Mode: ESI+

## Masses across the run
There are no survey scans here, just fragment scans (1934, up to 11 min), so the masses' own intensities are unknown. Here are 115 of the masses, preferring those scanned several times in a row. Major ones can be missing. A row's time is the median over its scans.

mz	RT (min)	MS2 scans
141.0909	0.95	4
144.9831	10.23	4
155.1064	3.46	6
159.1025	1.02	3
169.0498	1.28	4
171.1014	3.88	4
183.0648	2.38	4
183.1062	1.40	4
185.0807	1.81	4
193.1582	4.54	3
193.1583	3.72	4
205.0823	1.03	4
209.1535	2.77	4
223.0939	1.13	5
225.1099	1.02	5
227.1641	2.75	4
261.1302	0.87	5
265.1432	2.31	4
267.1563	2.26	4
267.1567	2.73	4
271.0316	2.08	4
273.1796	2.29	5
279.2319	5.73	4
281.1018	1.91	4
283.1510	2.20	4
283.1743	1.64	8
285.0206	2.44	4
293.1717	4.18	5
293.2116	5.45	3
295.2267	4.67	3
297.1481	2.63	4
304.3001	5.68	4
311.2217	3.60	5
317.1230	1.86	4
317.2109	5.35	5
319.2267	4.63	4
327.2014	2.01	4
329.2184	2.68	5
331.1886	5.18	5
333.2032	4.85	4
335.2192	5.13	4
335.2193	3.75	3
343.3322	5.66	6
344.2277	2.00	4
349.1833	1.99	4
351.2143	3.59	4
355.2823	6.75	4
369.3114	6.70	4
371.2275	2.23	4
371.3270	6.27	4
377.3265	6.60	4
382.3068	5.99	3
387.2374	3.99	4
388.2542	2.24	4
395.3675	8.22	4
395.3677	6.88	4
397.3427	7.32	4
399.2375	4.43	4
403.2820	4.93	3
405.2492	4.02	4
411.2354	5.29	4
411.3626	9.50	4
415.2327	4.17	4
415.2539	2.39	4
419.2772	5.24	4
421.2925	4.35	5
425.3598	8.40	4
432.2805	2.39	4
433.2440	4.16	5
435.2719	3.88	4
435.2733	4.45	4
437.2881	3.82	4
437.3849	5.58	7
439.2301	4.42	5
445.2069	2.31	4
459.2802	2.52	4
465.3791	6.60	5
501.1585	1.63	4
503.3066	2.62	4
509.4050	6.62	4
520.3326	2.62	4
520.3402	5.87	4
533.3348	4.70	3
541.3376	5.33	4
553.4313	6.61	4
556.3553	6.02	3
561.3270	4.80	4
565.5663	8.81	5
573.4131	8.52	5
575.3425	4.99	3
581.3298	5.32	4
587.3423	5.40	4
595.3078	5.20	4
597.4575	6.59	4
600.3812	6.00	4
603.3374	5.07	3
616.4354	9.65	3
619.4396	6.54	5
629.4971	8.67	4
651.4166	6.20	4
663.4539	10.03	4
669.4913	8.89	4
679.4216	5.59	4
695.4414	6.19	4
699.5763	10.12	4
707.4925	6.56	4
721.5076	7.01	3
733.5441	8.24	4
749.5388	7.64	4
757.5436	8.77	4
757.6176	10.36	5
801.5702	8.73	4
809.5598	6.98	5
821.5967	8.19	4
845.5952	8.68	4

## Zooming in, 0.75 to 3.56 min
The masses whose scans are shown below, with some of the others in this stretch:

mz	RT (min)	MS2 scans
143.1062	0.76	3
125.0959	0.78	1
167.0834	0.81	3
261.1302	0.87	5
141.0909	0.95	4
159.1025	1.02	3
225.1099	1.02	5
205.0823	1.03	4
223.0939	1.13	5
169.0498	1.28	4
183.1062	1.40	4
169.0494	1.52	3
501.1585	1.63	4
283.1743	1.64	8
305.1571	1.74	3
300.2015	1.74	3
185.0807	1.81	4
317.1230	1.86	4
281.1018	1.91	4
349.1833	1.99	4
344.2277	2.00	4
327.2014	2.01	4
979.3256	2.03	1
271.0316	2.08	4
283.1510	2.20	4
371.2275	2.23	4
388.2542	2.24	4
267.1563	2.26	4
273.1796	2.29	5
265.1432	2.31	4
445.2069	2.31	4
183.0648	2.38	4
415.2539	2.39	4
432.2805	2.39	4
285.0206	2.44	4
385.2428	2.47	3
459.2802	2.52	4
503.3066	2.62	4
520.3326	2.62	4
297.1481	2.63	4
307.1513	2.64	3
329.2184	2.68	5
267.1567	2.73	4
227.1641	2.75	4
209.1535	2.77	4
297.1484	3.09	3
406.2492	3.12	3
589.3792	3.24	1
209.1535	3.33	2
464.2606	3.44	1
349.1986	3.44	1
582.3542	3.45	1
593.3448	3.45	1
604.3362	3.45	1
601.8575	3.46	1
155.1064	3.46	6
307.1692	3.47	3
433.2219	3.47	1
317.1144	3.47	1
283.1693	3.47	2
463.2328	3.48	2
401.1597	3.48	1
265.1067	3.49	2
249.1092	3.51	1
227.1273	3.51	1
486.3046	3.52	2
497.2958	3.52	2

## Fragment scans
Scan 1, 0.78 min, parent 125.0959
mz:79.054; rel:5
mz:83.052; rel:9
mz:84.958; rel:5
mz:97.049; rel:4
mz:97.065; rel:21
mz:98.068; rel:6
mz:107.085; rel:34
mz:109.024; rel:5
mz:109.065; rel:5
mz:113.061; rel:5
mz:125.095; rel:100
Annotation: C8H13O+; most likely C8H12O as [M+H]+. No structure assigned. Confidence 0.96.
Annotated peaks: 79.054: C6H7+ loss of C2H6O; 97.065: C6H9O+ loss of C2H4; 107.085: C8H11+ loss of H2O; 109.065: C7H9O+ loss of CH4; 125.095: precursor
Chance of each structure for C8H12O [M+H]+: 2-butylfuran, CCCCc1ccco1 33%; 1-ethenylcyclohex-3-en-1-ol, C=CC1(O)CC=CCC1 5%; 1-ethenylcyclohex-2-en-1-ol, C=CC1(O)C=CCCC1 4%; not listed 58%

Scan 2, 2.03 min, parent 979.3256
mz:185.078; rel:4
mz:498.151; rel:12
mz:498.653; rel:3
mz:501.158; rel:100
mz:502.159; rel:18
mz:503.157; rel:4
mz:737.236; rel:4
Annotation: The ion is C40H60NaO26+. Confidence 0.97.
Annotated peaks: 498.151: C26H26O10+•; 503.157: C16H32NaO16+

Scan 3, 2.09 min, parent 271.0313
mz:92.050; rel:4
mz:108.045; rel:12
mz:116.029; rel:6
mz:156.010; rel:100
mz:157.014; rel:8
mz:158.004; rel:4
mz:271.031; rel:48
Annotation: C9H10N4O2S2, seen as [M+H]+; assigned to sulfamethizole, Cc1nnc(NS(=O)(=O)c2ccc(N)cc2)s1. Confidence 0.94.
Annotated peaks: 108.045: C6H6NO+ loss of C3H5N3OS2; 156.010: C6H6NO2S+ (piece *S(=O)(=O)c1ccc(N)cc1); 271.031: precursor
Chance of each structure for C9H10N4O2S2 [M+H]+: sulfamethizole, Cc1nnc(NS(=O)(=O)c2ccc(N)cc2)s1 94%; not listed 6%

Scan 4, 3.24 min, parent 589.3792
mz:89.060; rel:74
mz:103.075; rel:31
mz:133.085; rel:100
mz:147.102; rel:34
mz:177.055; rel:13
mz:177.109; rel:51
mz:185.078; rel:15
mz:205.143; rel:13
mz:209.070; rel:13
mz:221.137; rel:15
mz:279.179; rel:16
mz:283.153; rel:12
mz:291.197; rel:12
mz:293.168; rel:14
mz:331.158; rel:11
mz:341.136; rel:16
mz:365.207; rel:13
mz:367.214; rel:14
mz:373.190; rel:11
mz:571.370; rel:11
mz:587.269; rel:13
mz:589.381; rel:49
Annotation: Tentative composition C27H57O13+. Another ion of the same compound would help confirm this.

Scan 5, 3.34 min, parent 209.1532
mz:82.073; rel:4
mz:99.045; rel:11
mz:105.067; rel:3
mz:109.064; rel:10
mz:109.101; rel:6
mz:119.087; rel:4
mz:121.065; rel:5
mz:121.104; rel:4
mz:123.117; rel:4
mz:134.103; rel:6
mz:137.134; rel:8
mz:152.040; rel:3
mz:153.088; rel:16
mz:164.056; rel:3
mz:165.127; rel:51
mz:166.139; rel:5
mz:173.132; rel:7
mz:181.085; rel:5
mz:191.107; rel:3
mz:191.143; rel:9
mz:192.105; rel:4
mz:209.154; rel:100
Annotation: The ion is C13H21O2+. Confidence 0.98.
Annotated peaks: 109.064: C7H9O+ loss of C6H12O; 109.101: C8H13+ loss of C5H8O2; 121.065: C8H9O+ loss of C5H12O; 123.117: C9H15+ loss of C4H6O2; 165.127: C11H17O+ loss of C2H4O; 173.132: C13H17+ loss of 2 H2O; 191.143: C13H19O+ loss of H2O; 209.154: precursor
Chance of each structure for C13H20O2 [M+H]+: CC(=O)C=CC12OC1(C)CCCC2(C)C 25%; CC1CC=C2C(C)(C)CC(=O)CC2(C)O1 7%; CC1=CC(=O)CC(C)(C)C1=CCC(C)O 4%; not listed 64%

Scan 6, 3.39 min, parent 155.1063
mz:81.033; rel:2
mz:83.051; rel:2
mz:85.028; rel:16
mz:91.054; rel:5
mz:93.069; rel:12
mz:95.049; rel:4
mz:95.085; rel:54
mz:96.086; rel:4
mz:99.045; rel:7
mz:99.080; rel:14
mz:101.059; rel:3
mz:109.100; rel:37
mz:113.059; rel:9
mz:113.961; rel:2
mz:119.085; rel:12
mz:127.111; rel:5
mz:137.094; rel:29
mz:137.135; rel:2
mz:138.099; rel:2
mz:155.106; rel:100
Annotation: The ion is C9H15O2+. Confidence 1.00.
Annotated peaks: 85.028: C4H5O2+ loss of C5H10; 91.054: C7H7+; 93.069: C7H9+ loss of C2H6O2; 95.049: C6H7O+ loss of C3H8O; 95.085: C7H11+ loss of C2H4O2; 99.080: C6H11O+ loss of C3H4O; 101.059: C5H9O2+ loss of C4H6; 109.100: C8H13+ loss of CH2O2; 113.059: C6H9O2+ loss of C3H6; 119.085: C9H11+ loss of 2 H2O; 127.111: C8H15O+ loss of CO; 155.106: precursor

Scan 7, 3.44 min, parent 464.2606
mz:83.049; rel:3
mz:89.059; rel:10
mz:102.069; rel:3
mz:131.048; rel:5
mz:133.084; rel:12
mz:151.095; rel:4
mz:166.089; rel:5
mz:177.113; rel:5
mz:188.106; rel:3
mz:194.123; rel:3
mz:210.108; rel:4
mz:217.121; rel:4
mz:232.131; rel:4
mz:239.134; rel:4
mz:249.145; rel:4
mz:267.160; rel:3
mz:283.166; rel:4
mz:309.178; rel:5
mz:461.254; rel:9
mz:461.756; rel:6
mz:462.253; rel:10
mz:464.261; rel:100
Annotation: Tentative composition C23H39NNaO7+. Another ion of the same compound would help confirm this.

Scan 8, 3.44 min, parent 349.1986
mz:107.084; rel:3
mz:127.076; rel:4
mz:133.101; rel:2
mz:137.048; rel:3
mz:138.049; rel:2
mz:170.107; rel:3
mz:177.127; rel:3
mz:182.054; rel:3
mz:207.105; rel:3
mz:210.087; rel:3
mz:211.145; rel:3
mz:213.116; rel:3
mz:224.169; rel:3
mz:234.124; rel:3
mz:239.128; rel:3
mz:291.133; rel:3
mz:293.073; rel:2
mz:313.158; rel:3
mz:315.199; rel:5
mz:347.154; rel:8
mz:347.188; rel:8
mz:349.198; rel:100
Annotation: By mass alone: 133.101 C10H13+.

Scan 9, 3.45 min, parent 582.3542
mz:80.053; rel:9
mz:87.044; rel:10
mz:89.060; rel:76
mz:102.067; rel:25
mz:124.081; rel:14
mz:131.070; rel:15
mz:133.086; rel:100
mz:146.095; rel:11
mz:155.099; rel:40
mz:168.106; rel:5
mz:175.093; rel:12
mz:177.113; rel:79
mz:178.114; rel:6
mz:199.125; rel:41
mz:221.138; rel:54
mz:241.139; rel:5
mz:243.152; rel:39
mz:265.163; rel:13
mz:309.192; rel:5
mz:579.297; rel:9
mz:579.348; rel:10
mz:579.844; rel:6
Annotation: By mass alone: 133.086 C6H13O3+, 131.070 C6H11O3+, 89.060 C4H9O2+, 87.044 C4H7O2+.

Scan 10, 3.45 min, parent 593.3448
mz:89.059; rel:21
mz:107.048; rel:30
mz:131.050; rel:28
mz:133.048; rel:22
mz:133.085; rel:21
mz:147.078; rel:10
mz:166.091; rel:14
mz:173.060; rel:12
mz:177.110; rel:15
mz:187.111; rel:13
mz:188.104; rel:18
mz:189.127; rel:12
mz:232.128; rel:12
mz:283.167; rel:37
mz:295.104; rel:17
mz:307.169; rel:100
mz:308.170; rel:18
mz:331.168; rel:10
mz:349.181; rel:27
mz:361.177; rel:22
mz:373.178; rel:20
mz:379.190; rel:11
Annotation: By mass alone: 89.059 C4H9O2+.

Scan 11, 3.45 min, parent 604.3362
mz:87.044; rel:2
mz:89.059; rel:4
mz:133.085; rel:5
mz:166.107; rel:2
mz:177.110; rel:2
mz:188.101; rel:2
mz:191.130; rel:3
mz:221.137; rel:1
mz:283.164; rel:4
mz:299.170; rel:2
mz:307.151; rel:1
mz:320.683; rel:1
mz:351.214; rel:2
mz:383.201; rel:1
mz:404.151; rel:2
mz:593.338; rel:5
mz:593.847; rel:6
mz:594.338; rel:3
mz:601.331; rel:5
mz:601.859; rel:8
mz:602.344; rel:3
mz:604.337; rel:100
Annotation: By mass alone: 166.107 C6H16NO4+, 133.085 C6H13O3+, 89.059 C4H9O2+, 87.044 C4H7O2+.

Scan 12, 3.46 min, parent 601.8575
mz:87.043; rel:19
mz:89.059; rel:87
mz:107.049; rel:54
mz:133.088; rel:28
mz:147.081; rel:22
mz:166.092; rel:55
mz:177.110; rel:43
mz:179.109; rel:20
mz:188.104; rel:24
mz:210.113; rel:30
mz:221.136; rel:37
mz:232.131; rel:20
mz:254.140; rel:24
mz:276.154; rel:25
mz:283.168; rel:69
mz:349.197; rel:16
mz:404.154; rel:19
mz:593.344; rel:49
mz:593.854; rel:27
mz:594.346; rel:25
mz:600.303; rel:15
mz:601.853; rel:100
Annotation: By mass alone: 107.049 C7H7O+, 89.059 C4H9O2+.

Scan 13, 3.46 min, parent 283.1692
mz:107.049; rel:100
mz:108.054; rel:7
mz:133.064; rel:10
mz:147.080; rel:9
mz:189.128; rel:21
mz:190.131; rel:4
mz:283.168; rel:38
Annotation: C19H23O2+; most likely C19H22O2 as [M+H]+. No structure assigned. A better scan would help confirm this. Confidence 0.73.
Annotated peaks: 107.049: C7H7O+ loss of C12H16O; 133.064: C9H9O+ loss of C10H14O; 147.080: C10H11O+ loss of C9H12O; 283.168: precursor

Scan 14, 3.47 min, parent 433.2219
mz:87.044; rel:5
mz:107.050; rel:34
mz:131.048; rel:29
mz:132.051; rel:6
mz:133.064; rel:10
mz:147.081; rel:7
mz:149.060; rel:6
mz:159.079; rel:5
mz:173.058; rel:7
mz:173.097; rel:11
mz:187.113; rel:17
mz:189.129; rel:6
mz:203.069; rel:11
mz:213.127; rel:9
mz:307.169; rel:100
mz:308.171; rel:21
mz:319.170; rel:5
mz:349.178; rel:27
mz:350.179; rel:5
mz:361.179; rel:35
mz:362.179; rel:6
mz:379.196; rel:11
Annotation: C24H33O7+; most likely C24H32O7 as [M+H]+. No structure assigned. Confidence 0.99.
Annotated peaks: 87.044: C4H7O2+; 107.050: C7H7O+; 131.048: C9H7O+; 133.064: C9H9O+; 147.081: C10H11O+; 203.069: C12H11O3+; 213.127: C15H17O+; 307.169: C21H23O2+; 349.178: C23H25O3+; 361.179: C24H25O3+

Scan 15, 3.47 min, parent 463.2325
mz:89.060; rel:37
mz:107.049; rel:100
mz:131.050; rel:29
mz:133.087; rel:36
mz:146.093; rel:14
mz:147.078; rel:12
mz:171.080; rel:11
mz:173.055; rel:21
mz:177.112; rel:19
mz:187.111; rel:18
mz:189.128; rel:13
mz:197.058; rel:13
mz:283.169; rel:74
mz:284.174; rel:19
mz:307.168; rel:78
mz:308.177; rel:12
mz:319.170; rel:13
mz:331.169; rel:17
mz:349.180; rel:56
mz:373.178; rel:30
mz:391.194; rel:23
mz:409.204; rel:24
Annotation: C25H35O8+; most likely C25H34O8 as [M+H]+. No structure assigned. Confidence 0.96.
Annotated peaks: 89.060: C4H9O2+; 107.049: C7H7O+; 171.080: C12H11O+; 177.112: C8H17O4+; 187.111: C13H15O+; 189.128: C13H17O+; 283.169: C19H23O2+ loss of C6H12O6; 308.177: C21H24O2+•; 331.169: C23H23O2+; 349.180: C23H25O3+; 373.178: C25H25O3+
Chance of each structure for C25H34O8 [M+H]+: OCC1OC(OC(CCCCc2ccc(O)cc2)CCc2ccc(O)cc2)C(O)C(O)C1O 10%; not listed 90%

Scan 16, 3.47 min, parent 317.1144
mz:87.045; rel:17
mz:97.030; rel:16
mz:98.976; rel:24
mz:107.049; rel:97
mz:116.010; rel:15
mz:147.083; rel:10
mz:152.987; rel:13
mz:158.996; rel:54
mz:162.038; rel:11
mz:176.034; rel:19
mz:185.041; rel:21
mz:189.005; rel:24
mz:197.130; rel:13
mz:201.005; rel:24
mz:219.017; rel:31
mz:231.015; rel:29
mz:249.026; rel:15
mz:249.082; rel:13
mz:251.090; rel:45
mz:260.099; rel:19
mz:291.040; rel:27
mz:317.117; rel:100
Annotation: By mass alone: 107.049 C7H7O+.

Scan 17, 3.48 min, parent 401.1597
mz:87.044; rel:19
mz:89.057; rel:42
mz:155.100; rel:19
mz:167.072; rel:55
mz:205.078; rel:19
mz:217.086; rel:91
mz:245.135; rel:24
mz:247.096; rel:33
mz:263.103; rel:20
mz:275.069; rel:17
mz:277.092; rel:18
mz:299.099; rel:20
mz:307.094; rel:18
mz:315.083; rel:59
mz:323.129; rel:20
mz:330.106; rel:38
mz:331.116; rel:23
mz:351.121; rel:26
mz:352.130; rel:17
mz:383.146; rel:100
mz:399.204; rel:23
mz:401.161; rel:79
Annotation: The ion is C22H25O7+.

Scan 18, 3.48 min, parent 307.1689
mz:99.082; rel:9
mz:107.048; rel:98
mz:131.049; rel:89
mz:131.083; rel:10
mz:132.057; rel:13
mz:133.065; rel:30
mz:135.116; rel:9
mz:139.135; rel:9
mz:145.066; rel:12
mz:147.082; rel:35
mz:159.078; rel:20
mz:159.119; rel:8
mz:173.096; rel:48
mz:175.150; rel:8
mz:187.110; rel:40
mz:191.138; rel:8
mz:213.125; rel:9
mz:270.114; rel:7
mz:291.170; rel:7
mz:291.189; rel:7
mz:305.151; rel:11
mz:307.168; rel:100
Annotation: The ion is C21H23O2+. May be an in-source fragment. Confidence 0.93.
Annotated peaks: 107.048: C7H7O+; 131.049: C9H7O+ loss of C12H16O; 132.057: C9H8O+•; 133.065: C9H9O+ loss of C12H14O; 135.116: C10H15+ loss of C11H8O2; 173.096: C12H13O+ loss of C9H10O; 307.168: precursor

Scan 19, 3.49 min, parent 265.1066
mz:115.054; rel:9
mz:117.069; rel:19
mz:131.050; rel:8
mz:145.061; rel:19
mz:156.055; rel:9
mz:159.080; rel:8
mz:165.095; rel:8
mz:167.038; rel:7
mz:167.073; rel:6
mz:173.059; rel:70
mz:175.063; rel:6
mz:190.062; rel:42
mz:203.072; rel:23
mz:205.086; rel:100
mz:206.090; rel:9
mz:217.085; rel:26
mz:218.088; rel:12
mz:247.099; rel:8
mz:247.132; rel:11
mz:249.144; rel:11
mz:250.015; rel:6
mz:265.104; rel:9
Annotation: The ion is C14H17O5+. A better scan would help confirm this. Confidence 0.95.
Annotated peaks: 115.054: C9H7+ loss of C5H10O5; 117.069: C9H9+ loss of C5H8O5; 159.080: C11H11O+ loss of C3H6O4; 173.059: C11H9O2+ loss of C3H8O3; 190.062: C11H10O3+•; 205.086: C12H13O3+ loss of C2H4O2; 217.085: C13H13O3+ loss of CH4O2; 265.104: precursor

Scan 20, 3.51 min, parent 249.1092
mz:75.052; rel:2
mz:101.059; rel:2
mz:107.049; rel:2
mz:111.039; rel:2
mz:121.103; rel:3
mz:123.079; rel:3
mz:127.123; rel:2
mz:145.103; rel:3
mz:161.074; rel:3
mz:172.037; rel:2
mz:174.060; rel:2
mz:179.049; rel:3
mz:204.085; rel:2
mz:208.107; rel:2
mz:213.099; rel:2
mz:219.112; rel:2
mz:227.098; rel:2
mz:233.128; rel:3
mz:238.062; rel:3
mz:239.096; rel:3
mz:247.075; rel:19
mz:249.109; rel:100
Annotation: Tentative composition C12H18NaO4+. A better scan would help confirm this.

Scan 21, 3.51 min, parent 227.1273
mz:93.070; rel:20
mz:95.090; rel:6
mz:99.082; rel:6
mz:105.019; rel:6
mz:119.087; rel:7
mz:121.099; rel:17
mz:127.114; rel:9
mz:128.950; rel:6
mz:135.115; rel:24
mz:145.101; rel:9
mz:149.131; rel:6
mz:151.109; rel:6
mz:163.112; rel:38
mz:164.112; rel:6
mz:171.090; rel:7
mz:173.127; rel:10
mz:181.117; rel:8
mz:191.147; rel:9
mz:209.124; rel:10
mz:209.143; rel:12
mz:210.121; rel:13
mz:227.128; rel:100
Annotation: The ion is C12H19O4+. A better scan would help confirm this.

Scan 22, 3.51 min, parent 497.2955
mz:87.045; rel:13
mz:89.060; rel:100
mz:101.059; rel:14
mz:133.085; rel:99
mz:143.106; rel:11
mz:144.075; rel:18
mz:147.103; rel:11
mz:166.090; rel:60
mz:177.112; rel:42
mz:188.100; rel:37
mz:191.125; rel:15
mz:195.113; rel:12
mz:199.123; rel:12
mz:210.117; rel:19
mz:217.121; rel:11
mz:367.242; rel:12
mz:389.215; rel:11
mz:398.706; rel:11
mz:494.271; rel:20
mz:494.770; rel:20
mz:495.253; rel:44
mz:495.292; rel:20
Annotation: C23H45O11+; most likely C23H44O11 as [M+H]+. No structure assigned.

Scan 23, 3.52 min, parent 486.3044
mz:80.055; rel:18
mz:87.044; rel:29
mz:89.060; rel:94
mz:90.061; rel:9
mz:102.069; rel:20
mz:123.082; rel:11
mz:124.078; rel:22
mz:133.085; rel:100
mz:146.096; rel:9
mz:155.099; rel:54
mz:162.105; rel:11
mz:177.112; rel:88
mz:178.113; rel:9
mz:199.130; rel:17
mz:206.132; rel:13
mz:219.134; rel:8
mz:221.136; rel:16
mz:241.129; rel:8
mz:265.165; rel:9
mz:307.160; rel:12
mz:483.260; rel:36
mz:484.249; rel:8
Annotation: Tentative composition C25H44NO8+. A better scan would help confirm this. Confidence 0.84.
Annotated peaks: 87.044: C4H7O2+; 89.060: C4H9O2+; 133.085: C6H13O3+; 146.096: C10H12N+; 177.112: C8H17O4+

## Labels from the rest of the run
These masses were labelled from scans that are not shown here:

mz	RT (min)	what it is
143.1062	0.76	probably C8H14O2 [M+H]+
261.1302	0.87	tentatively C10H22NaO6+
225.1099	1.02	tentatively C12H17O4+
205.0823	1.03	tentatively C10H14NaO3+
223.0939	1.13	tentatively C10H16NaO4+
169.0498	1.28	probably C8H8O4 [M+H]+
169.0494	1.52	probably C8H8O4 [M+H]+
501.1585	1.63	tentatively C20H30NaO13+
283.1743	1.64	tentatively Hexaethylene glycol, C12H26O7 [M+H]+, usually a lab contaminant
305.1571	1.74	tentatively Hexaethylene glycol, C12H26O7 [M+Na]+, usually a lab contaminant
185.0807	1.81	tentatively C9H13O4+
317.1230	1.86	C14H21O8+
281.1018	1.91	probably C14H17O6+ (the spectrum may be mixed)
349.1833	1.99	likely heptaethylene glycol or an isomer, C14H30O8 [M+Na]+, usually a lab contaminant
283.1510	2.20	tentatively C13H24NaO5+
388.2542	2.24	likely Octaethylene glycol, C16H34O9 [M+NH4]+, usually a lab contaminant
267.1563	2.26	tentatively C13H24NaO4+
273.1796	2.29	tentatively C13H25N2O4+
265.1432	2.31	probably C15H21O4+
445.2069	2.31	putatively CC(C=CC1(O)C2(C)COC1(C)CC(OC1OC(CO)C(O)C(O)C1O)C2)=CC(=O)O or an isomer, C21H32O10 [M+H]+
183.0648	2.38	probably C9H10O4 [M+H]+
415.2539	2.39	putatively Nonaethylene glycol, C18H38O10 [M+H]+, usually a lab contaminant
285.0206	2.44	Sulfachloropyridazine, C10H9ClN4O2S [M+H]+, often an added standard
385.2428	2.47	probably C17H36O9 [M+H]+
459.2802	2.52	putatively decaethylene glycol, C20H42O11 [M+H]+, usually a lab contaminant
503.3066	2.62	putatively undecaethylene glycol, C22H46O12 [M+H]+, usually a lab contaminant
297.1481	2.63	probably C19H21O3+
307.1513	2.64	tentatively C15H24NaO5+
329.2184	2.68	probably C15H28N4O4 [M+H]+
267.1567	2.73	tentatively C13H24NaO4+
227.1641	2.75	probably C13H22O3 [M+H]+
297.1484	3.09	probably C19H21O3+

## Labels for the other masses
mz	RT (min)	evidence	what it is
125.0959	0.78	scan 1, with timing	probably [M+H-H2O]+ of the molecule that gives 143.1062 (C8H14O2)
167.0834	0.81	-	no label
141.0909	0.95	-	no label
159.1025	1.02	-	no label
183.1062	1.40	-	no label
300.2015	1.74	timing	probably [M+NH4]+ of the molecule that gives 305.1571 (tentatively Hexaethylene glycol), usually a lab contaminant
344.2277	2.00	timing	probably [M+NH4]+ of the molecule that gives 349.1833 (likely heptaethylene glycol or an isomer), usually a lab contaminant
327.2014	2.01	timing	probably [M+H]+ of the molecule that gives 349.1833 (likely heptaethylene glycol or an isomer), usually a lab contaminant
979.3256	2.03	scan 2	C40H60NaO26+
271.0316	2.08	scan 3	sulfamethizole, C9H10N4O2S2 [M+H]+, often an added standard
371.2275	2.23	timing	probably [M+H]+ of the molecule that gives 388.2542 (likely Octaethylene glycol), usually a lab contaminant
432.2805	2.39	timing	probably [M+NH4]+ of the molecule that gives 415.2539 (putatively Nonaethylene glycol), usually a lab contaminant
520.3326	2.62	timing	probably [M+NH4]+ of the molecule that gives 503.3066 (putatively undecaethylene glycol), usually a lab contaminant
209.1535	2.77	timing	probably [M+H-H2O]+ of the molecule that gives 227.1641 (C13H22O3)
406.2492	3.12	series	probably an ethoxylated polymer, one of a series with steps of C2H4O
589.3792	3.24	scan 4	tentatively C27H57O13+
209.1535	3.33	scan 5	C13H21O2+
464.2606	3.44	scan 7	tentatively C23H39NNaO7+
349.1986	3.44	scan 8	no label
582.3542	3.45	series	probably an ethoxylated polymer, one of a series with steps of C2H4O
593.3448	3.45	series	probably an ethoxylated polymer, one of a series with steps of C2H4O
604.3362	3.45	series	probably an ethoxylated polymer, one of a series with steps of C2H4O
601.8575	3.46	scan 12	no label
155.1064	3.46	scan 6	C9H15O2+
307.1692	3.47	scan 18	probably C21H23O2+
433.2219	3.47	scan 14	probably C24H32O7 [M+H]+
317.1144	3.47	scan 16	no label
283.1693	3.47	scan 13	probably C19H22O2 [M+H]+
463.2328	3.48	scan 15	probably C25H34O8 [M+H]+
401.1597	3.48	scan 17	probably C22H25O7+
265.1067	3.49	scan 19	probably C14H17O5+
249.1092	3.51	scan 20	tentatively C12H18NaO4+
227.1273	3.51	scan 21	probably C12H19O4+
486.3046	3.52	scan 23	tentatively C25H44NO8+
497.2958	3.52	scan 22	probably C23H44O11 [M+H]+

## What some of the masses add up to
- At 0.76 min, 2 masses probably come from one molecule, C8H14O2: 143.1062 [M+H]+ and 125.0959 [M+H-H2O]+.
- At 1.74 min, 2 masses probably come from one molecule, tentatively Hexaethylene glycol (C12H26O7), usually a lab contaminant: 305.1571 [M+Na]+ and 300.2015 [M+NH4]+.
- At 1.99 min, 3 masses probably come from one molecule, likely heptaethylene glycol or an isomer (C14H30O8), usually a lab contaminant: 349.1833 [M+Na]+, 327.2014 [M+H]+ and 344.2277 [M+NH4]+.
- At 2.24 min, 2 masses probably come from one molecule, likely Octaethylene glycol (C16H34O9), usually a lab contaminant: 388.2542 [M+NH4]+ and 371.2275 [M+H]+.
- At 2.39 min, 2 masses probably come from one molecule, putatively Nonaethylene glycol (C18H38O10), usually a lab contaminant: 415.2539 [M+H]+ and 432.2805 [M+NH4]+.
- At 2.62 min, 2 masses probably come from one molecule, putatively undecaethylene glycol (C22H46O12), usually a lab contaminant: 503.3066 [M+H]+ and 520.3326 [M+NH4]+.
- At 2.75 min, 2 masses probably come from one molecule, C13H22O3: 227.1641 [M+H]+ and 209.1535 [M+H-H2O]+.